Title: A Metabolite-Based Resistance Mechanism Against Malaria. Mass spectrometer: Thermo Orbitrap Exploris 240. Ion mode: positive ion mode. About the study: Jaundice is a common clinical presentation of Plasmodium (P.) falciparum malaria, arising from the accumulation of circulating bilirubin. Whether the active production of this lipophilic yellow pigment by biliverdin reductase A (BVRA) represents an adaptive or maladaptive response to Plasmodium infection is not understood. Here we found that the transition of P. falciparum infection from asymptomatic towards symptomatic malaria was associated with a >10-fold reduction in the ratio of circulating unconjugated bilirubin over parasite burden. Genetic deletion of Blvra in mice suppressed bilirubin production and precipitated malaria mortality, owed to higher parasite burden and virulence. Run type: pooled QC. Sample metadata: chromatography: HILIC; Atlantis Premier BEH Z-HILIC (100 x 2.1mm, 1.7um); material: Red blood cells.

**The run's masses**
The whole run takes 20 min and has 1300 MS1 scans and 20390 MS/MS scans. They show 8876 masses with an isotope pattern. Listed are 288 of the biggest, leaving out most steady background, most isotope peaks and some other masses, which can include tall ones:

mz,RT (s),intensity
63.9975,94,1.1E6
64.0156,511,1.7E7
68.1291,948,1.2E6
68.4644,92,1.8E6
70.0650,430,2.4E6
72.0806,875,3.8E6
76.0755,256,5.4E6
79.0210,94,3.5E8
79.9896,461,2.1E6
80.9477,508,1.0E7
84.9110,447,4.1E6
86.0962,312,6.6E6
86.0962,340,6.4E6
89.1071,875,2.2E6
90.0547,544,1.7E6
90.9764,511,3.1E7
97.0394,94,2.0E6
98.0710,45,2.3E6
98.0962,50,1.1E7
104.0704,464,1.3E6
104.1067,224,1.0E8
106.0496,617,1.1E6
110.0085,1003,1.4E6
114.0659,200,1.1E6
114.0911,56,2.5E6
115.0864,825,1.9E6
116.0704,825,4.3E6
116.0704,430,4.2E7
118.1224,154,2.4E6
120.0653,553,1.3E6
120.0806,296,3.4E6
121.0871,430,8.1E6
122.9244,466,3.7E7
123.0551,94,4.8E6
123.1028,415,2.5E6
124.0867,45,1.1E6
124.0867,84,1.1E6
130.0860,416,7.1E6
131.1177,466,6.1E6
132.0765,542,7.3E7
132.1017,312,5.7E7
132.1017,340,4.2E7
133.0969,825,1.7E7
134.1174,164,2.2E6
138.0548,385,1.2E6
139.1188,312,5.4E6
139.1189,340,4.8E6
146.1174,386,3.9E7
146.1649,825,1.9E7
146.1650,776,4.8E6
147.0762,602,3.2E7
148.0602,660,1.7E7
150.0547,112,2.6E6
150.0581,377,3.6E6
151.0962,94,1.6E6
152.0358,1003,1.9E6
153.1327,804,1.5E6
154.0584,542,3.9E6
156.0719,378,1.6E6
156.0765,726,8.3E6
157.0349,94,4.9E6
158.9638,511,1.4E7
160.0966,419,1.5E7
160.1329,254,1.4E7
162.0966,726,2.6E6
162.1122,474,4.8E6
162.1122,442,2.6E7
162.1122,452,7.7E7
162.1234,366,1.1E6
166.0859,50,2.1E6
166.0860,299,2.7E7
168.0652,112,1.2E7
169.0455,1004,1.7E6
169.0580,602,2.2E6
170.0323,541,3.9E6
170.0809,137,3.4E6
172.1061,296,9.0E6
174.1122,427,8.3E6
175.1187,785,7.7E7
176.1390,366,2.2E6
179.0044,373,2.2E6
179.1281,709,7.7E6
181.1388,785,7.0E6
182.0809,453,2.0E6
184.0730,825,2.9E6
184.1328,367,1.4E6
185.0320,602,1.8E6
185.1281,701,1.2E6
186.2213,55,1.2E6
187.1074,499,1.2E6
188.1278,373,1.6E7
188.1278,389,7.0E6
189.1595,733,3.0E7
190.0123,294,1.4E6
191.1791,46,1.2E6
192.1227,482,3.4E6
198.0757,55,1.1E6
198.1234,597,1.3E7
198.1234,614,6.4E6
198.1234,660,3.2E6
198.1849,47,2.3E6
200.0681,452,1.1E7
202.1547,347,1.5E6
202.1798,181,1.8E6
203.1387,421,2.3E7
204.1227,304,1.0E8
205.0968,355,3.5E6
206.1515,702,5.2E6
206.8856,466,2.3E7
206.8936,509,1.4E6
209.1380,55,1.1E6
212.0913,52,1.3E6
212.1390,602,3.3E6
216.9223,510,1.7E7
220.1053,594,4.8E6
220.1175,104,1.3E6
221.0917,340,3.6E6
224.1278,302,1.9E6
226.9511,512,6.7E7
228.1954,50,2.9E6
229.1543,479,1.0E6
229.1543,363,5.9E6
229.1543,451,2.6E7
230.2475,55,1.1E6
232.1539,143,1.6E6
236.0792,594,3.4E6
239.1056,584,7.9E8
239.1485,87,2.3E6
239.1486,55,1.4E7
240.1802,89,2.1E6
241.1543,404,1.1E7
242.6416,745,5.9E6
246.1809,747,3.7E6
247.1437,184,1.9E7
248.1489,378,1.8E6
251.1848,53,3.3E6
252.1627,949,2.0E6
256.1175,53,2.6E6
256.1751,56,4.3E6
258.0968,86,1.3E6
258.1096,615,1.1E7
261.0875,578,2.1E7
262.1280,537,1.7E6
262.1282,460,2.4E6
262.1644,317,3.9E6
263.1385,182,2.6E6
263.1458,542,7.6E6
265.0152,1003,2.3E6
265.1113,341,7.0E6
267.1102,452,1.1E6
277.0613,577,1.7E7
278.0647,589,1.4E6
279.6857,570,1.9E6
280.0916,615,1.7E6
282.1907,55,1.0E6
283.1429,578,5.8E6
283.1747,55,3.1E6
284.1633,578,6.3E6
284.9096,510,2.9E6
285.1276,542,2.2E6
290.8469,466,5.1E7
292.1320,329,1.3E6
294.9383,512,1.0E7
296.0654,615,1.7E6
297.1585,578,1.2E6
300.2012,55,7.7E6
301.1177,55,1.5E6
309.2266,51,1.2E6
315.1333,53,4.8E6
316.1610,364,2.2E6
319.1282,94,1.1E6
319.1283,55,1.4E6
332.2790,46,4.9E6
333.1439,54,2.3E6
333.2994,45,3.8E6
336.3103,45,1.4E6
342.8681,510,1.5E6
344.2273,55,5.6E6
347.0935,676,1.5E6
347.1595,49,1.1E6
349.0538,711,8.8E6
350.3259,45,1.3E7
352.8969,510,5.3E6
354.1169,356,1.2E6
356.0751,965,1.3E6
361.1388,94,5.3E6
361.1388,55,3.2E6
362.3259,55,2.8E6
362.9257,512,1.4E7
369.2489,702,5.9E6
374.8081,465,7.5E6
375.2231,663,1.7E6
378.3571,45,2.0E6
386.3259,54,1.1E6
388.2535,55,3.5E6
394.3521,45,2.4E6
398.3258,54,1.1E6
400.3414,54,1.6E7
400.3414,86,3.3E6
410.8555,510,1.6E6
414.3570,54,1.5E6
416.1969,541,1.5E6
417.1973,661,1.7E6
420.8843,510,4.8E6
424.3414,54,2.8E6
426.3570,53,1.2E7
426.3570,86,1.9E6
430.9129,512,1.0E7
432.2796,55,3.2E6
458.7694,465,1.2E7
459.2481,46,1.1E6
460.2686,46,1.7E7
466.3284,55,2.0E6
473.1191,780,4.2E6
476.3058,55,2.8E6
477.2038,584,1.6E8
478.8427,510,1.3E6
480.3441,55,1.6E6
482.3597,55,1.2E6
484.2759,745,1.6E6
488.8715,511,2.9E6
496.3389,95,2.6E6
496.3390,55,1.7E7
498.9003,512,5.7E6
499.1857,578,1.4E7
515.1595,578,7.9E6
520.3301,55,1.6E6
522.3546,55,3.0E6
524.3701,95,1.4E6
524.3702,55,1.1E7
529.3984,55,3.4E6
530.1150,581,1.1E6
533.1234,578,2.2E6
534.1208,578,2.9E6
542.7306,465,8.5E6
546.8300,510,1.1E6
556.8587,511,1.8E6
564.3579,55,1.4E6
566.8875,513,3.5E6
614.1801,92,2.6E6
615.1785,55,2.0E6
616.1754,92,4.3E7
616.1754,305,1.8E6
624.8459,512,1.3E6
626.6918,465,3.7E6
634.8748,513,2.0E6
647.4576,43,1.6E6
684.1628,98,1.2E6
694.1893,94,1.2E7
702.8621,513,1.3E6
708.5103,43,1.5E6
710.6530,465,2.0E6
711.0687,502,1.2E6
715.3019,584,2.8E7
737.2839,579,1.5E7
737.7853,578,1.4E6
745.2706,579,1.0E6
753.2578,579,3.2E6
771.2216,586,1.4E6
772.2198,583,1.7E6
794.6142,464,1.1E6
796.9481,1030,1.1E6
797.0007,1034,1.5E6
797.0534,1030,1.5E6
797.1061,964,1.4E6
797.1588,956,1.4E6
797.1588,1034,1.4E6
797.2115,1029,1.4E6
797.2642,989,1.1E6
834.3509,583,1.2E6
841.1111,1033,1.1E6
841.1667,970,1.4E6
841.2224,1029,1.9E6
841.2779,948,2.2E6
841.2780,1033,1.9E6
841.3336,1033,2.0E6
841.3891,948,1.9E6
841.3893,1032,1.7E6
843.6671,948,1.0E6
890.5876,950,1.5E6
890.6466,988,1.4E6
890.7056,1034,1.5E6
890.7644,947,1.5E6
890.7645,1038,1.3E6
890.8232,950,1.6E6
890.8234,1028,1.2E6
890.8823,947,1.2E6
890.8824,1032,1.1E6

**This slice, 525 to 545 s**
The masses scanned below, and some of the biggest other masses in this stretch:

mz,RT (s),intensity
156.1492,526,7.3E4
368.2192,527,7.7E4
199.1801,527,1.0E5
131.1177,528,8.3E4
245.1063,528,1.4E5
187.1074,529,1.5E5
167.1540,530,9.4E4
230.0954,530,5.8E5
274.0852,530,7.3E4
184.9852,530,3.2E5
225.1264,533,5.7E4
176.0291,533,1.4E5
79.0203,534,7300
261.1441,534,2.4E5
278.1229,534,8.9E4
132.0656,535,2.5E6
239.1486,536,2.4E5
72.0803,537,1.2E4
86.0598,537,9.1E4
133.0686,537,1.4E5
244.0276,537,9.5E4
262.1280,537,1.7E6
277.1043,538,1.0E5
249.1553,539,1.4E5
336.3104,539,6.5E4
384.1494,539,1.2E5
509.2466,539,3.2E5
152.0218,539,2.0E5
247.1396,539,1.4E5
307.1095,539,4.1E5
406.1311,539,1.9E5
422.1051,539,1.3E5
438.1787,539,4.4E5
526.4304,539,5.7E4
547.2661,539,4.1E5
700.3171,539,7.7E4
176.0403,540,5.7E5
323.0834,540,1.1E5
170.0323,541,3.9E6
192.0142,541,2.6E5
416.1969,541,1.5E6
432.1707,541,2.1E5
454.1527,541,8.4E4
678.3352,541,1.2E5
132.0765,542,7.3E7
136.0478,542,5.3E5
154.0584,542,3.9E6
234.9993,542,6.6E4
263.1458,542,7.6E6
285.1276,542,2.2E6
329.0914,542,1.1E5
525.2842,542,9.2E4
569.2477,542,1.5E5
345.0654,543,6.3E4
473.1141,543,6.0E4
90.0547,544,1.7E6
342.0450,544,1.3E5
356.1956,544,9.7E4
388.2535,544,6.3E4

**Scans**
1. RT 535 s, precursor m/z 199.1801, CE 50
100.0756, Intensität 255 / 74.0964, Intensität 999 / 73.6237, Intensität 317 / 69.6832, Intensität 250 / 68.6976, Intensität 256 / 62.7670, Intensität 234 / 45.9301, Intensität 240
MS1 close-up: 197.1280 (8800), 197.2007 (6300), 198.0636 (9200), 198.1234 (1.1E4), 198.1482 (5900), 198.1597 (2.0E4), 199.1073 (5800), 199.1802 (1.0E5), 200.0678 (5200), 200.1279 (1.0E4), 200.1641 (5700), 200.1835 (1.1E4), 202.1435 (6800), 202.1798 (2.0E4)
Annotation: Ion C11H23N2O+, likely [M+H]+ of C11H22N2O; structure open. Some main peaks are unassigned, so the spectrum may be mixed.

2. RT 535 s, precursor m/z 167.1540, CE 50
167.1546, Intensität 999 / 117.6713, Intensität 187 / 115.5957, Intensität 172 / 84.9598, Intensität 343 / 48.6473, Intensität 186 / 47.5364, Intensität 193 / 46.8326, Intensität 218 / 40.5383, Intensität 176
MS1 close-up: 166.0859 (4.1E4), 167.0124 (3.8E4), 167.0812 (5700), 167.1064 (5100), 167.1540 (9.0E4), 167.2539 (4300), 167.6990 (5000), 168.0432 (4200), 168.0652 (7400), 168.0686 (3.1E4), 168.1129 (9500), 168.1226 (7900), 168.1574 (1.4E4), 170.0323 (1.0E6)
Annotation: Composition C10H19N2+; not identified further. This scan alone may not settle the call. Some main peaks are unassigned, so the spectrum may be mixed.

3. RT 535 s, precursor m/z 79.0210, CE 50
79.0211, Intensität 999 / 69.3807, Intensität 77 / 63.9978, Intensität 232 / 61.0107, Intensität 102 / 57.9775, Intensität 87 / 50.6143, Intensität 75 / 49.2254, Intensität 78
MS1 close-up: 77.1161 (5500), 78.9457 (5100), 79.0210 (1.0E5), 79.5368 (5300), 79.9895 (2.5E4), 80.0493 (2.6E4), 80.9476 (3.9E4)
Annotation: Ion C2H7OS+, likely [M+H]+ of C2H6OS; structure open.
Assigned peaks: m/z 61.0107 C2H5S+ | m/z 79.0211 C2H7OS+ (precursor)
Structure candidates for C2H6OS [M+H]+, most likely first: Dimethyl sulfoxide, C[S+](C)[O-] 37% | 2-Mercaptoethanol, OCCS 9% | 1-sulfanylethanol, CC(O)S 5% | none of these 49%

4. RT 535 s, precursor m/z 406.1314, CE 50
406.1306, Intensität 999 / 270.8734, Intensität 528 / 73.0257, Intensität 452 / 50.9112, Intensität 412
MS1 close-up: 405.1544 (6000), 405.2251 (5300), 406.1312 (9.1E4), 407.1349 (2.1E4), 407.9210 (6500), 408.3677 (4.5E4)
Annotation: Composition C14H25NNaO11+; not identified further. This scan alone may not settle the call.

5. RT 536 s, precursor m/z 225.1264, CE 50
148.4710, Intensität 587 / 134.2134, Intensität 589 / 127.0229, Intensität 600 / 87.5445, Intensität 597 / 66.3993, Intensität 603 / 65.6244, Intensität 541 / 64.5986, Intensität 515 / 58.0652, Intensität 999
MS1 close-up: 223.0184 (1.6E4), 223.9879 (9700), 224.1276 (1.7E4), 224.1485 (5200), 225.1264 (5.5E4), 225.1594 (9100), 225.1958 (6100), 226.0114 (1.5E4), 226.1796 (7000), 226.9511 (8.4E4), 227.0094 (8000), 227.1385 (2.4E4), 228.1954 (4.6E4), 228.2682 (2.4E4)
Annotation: Composition C8H21N2O3S+; not identified further. This scan alone may not settle the call. Some main peaks are unassigned, so the spectrum may be mixed.

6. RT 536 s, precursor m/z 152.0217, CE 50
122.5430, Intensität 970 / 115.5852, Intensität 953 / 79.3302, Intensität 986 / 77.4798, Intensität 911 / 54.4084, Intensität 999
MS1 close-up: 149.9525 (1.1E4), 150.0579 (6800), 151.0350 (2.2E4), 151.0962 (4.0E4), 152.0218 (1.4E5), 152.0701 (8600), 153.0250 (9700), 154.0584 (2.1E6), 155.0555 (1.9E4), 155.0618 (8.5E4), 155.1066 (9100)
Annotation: Composition C4H7KN3O+; not identified further. Another ion of the same compound would help confirm this. Some main peaks are unassigned, so the spectrum may be mixed.

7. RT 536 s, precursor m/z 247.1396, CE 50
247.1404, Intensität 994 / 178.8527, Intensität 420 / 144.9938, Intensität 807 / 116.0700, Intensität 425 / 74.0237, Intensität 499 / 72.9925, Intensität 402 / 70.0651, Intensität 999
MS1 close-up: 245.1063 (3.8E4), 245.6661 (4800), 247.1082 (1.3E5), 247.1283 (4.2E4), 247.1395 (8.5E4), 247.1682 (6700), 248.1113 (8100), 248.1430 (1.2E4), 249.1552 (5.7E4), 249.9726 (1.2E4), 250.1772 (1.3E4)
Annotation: Best ion formula, uncertain: C9H19N4O4+. This scan alone may not settle the call. The spectrum may be mixed.
Assigned peaks: m/z 70.0651 C4H8N+ | m/z 72.9925 C2HO3+ | m/z 74.0237 C2H4NO2+ | m/z 116.0700 C5H10NO2+ | m/z 247.1404 C9H19N4O4+ (precursor)

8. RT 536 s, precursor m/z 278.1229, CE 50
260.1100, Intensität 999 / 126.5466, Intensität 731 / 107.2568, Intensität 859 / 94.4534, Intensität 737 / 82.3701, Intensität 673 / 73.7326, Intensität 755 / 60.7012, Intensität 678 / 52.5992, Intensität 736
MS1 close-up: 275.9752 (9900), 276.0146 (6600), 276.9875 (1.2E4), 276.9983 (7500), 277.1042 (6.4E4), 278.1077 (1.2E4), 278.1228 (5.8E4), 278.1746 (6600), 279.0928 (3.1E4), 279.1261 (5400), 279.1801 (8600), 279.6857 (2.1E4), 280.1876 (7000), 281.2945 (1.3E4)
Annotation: Best ion formula, uncertain: C11H20NO7+. This scan alone may not settle the call. Some main peaks are unassigned, so the spectrum may be mixed.

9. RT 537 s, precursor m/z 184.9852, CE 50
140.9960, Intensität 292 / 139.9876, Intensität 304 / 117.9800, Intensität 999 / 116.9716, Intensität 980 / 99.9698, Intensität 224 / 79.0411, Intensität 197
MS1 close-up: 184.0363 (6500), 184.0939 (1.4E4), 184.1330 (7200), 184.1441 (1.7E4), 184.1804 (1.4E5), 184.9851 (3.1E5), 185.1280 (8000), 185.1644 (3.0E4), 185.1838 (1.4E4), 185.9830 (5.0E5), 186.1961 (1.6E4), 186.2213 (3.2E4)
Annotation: Likely inorganic or metal-containing ion.

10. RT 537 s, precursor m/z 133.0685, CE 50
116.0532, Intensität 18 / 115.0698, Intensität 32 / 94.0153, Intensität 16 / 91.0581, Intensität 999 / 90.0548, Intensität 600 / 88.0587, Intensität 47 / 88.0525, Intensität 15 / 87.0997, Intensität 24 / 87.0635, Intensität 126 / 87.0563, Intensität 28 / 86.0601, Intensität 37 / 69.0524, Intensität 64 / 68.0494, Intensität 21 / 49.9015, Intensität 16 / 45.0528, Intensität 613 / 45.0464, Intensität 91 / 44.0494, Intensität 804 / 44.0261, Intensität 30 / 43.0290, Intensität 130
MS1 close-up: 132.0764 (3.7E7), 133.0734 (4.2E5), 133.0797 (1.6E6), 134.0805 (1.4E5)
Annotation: Composition C5H10NO3+; not identified further. What was isolated is the M+1 isotope of that ion. The spectrum may be mixed.

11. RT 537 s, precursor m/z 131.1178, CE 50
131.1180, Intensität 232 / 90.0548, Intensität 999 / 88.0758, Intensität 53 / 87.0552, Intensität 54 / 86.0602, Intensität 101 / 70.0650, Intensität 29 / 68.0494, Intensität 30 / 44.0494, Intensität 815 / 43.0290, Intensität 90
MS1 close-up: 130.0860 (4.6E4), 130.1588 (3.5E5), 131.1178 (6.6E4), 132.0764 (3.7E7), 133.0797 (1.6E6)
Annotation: Composition C6H15N2O+; not identified further.

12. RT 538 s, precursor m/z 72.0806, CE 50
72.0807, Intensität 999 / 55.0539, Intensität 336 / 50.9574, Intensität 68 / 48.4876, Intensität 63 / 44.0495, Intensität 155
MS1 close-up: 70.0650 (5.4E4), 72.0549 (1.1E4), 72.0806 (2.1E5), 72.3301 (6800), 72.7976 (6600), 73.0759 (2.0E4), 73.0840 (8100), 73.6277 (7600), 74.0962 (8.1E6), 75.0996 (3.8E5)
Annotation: Ion C4H10N+, likely [M+H]+ of C4H9N; structure open.
Assigned peaks: m/z 44.0495 C2H6N+ | m/z 55.0539 C4H7+ | m/z 72.0807 C4H10N+ (precursor)
Structure candidates for C4H9N [M+H]+, most likely first: Pyrrolidine, C1CCNC1 18% | none of these 82%

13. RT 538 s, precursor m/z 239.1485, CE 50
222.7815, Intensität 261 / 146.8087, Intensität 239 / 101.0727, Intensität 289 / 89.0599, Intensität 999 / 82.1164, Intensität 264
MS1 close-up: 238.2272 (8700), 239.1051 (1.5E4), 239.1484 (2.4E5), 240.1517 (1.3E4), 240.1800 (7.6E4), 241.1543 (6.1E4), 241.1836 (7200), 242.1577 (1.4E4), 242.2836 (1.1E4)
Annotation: Ion C10H23O6+, likely [M+H]+ of C10H22O6; structure open. Some main peaks are unassigned, so the spectrum may be mixed.

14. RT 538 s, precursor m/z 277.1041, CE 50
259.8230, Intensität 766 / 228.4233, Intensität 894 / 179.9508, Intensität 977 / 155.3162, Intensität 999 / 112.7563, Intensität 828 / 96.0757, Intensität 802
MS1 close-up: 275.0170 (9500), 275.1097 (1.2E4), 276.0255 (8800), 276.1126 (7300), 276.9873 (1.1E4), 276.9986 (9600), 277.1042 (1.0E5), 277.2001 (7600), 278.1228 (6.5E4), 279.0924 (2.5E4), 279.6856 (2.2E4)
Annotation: Best ion formula, uncertain: C10H22KO6+. Another ion of the same compound would help confirm this. Some main peaks are unassigned, so the spectrum may be mixed.

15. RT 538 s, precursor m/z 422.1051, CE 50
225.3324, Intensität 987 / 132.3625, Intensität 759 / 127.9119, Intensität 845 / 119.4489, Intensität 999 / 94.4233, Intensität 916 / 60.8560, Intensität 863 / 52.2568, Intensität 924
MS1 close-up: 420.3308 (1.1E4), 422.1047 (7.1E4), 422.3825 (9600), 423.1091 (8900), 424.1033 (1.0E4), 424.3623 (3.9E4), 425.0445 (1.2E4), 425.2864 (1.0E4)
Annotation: Appears at about the same time as scan 4, and the two masses fit one molecule, C14H25NO11, as [M+Na]+ there and [M+K]+ here. So this ion is probably C14H25KNO11+.

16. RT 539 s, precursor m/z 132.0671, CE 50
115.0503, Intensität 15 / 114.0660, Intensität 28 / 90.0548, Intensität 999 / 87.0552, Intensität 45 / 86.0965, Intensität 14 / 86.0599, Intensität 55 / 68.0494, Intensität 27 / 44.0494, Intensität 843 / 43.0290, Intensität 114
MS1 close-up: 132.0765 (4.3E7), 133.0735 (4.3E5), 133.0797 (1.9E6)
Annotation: Low-mass fragments fit 90.0548 C3H8NO2+, 86.0599 C4H8NO+, 44.0494 C2H6N+. No confident formula. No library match. The spectrum may be mixed.

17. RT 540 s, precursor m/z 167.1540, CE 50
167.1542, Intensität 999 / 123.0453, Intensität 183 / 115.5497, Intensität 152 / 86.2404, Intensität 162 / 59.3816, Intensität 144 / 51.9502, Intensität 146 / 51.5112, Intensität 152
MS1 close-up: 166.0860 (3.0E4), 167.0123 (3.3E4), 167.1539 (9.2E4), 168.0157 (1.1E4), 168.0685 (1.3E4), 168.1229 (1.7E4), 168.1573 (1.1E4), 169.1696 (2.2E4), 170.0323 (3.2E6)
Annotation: Best ion formula, uncertain: C10H19N2+. Another ion of the same compound would help confirm this.

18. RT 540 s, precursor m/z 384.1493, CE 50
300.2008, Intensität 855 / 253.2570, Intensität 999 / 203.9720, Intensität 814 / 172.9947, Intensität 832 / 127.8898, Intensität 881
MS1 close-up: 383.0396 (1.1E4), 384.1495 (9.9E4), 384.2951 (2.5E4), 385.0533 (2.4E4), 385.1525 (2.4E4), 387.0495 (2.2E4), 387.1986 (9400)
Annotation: Comes out with scan 4, and the two masses fit one molecule, C14H25NO11, as [M+Na]+ there and [M+H]+ here. So this ion is probably C14H26NO11+.

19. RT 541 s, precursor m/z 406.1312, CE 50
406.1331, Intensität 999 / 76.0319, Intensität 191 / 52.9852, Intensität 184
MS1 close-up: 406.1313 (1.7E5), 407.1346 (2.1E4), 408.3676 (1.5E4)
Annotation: Composition C14H25NNaO11+; not identified further. This scan alone may not settle the call.

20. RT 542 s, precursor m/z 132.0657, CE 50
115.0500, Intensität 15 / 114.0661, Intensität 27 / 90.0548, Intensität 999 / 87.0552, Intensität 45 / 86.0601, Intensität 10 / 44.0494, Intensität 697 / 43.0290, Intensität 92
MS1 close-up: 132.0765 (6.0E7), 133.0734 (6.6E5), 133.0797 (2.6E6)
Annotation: Ion C5H10NO3+, likely [M+H]+ of C5H9NO3; structure open. This scan alone may not settle the call. The spectrum may be mixed.
Assigned peaks: m/z 44.0494 C2H6N+ | m/z 90.0548 C3H8NO2+
Structure candidates for C5H9NO3 [M+H]+, most likely first: N-acetylalanine, CC(=O)NC(C)C(=O)O 44% | none of these 56%

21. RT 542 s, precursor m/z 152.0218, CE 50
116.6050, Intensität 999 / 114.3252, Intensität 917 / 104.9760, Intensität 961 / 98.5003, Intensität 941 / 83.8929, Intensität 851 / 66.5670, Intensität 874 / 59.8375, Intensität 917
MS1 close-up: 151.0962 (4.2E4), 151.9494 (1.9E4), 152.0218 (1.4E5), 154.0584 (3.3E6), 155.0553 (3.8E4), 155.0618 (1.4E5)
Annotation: Composition C4H7KN3O+; not identified further. Another ion of the same compound would help confirm this. Some main peaks are unassigned, so the spectrum may be mixed.

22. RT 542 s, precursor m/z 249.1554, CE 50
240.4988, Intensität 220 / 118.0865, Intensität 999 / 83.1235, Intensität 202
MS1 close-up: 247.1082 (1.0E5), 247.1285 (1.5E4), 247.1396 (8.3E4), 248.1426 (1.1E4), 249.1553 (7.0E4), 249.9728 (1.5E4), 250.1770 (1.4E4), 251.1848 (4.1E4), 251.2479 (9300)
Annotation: Best ion formula, uncertain: C9H21N4O4+. This scan alone may not settle the call.
Assigned peaks: m/z 118.0865 C5H12NO2+

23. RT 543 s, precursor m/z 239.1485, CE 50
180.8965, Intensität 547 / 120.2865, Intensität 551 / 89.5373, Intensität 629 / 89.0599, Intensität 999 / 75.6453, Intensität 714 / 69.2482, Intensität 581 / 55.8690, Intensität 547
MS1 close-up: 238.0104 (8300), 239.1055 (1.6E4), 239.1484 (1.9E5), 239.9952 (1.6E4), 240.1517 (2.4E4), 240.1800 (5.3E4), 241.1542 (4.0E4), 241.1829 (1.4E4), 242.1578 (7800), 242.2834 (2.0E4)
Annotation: Composition C10H23O6+; not identified further. This scan alone may not settle the call. Some main peaks are unassigned, so the spectrum may be mixed.

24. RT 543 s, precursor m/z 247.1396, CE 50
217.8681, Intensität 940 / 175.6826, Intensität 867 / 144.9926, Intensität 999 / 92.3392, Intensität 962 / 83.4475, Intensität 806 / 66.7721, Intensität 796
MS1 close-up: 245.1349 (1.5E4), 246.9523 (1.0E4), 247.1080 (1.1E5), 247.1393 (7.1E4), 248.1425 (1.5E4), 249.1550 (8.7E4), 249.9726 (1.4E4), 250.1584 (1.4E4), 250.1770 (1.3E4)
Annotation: Best ion formula, uncertain: C9H19N4O4+. This scan alone may not settle the call. Some main peaks are unassigned, so the spectrum may be mixed. The spectrum may be mixed.

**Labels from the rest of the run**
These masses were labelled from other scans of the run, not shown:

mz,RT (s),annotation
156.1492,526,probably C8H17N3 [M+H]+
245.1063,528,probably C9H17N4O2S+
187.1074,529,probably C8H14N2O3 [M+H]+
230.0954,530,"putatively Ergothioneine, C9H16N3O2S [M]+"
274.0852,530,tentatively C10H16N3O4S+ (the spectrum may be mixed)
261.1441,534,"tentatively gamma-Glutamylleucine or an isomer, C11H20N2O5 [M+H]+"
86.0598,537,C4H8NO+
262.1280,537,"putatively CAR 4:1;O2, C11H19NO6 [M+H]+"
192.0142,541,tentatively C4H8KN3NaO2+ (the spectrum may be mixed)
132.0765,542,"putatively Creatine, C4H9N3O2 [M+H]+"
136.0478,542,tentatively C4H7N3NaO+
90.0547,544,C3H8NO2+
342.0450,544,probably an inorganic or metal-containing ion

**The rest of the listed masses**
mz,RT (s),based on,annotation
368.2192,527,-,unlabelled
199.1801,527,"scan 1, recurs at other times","probably C11H22N2O [M+H]+ (the spectrum may be mixed) (perhaps background, or a peak's tail)"
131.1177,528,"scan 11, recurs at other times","probably C6H15N2O+ (perhaps background, or a peak's tail)"
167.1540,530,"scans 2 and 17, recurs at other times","probably C10H19N2+ (the spectrum may be mixed) (perhaps background, or a peak's tail)"
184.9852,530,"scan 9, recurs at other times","probably an inorganic or metal-containing ion (perhaps background, or a peak's tail)"
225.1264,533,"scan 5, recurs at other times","probably C8H21N2O3S+ (the spectrum may be mixed) (perhaps background, or a peak's tail)"
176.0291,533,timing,probably [M+2Na-H]+ of the molecule that gives 132.0656 (C5H9NO3)
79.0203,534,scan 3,probably C2H6OS [M+H]+
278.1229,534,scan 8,tentatively C11H20NO7+ (the spectrum may be mixed)
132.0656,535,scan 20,probably C5H9NO3 [M+H]+ (the spectrum may be mixed)
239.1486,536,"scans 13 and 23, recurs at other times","probably C10H22O6 [M+H]+ (the spectrum may be mixed) (perhaps background, or a peak's tail)"
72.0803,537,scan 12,probably C4H9N [M+H]+
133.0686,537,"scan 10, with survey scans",probably an isotope peak of 132.0656
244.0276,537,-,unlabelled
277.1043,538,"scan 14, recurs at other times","tentatively C10H22KO6+ (the spectrum may be mixed) (perhaps background, or a peak's tail)"
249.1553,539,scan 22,tentatively C9H21N4O4+
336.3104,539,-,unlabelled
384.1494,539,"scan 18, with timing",probably [M+H]+ of the molecule that gives 406.1311 (C14H25NO11)
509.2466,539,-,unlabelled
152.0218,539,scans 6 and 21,probably C4H7KN3O+ (the spectrum may be mixed)
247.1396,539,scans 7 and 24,tentatively C9H19N4O4+ (the spectrum may be mixed)
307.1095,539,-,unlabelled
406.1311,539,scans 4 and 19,"probably C14H25NNaO11+, which with 384.1494 and 422.1051 fits [M+Na]+ of C14H25NO11"
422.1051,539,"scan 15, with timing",probably [M+K]+ of the molecule that gives 406.1311 (C14H25NO11)
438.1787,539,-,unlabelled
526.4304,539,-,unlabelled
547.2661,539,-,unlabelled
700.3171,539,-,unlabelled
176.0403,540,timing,probably [M+2Na-H]+ of the molecule that gives 132.0765 (putatively Creatine)
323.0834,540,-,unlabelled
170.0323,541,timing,probably [M+K]+ of the molecule that gives 132.0765 (putatively Creatine)
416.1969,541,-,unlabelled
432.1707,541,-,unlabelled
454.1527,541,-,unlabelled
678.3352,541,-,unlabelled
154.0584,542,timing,probably [M+Na]+ of the molecule that gives 132.0765 (putatively Creatine)
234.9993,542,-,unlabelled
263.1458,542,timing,probably [2M+H]+ of the molecule that gives 132.0765 (putatively Creatine)
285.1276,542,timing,probably [2M+Na]+ of the molecule that gives 132.0765 (putatively Creatine)
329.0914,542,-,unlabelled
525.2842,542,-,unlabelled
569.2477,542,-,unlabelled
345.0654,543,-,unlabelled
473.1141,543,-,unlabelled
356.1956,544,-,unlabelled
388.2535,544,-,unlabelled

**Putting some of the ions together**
- At 535 s, 2 masses probably come from one molecule, C5H9NO3: 132.0656 [M+H]+ and 176.0291 [M+2Na-H]+.
- At 539 s, 3 masses probably come from one molecule, C14H25NO11: 406.1311 [M+Na]+, 384.1494 [M+H]+ and 422.1051 [M+K]+.
- At 542 s, 6 masses probably come from one molecule, putatively Creatine (C4H9N3O2): 132.0765 [M+H]+, 154.0584 [M+Na]+, 170.0323 [M+K]+, 176.0403 [M+2Na-H]+, 263.1458 [2M+H]+ and 285.1276 [2M+Na]+.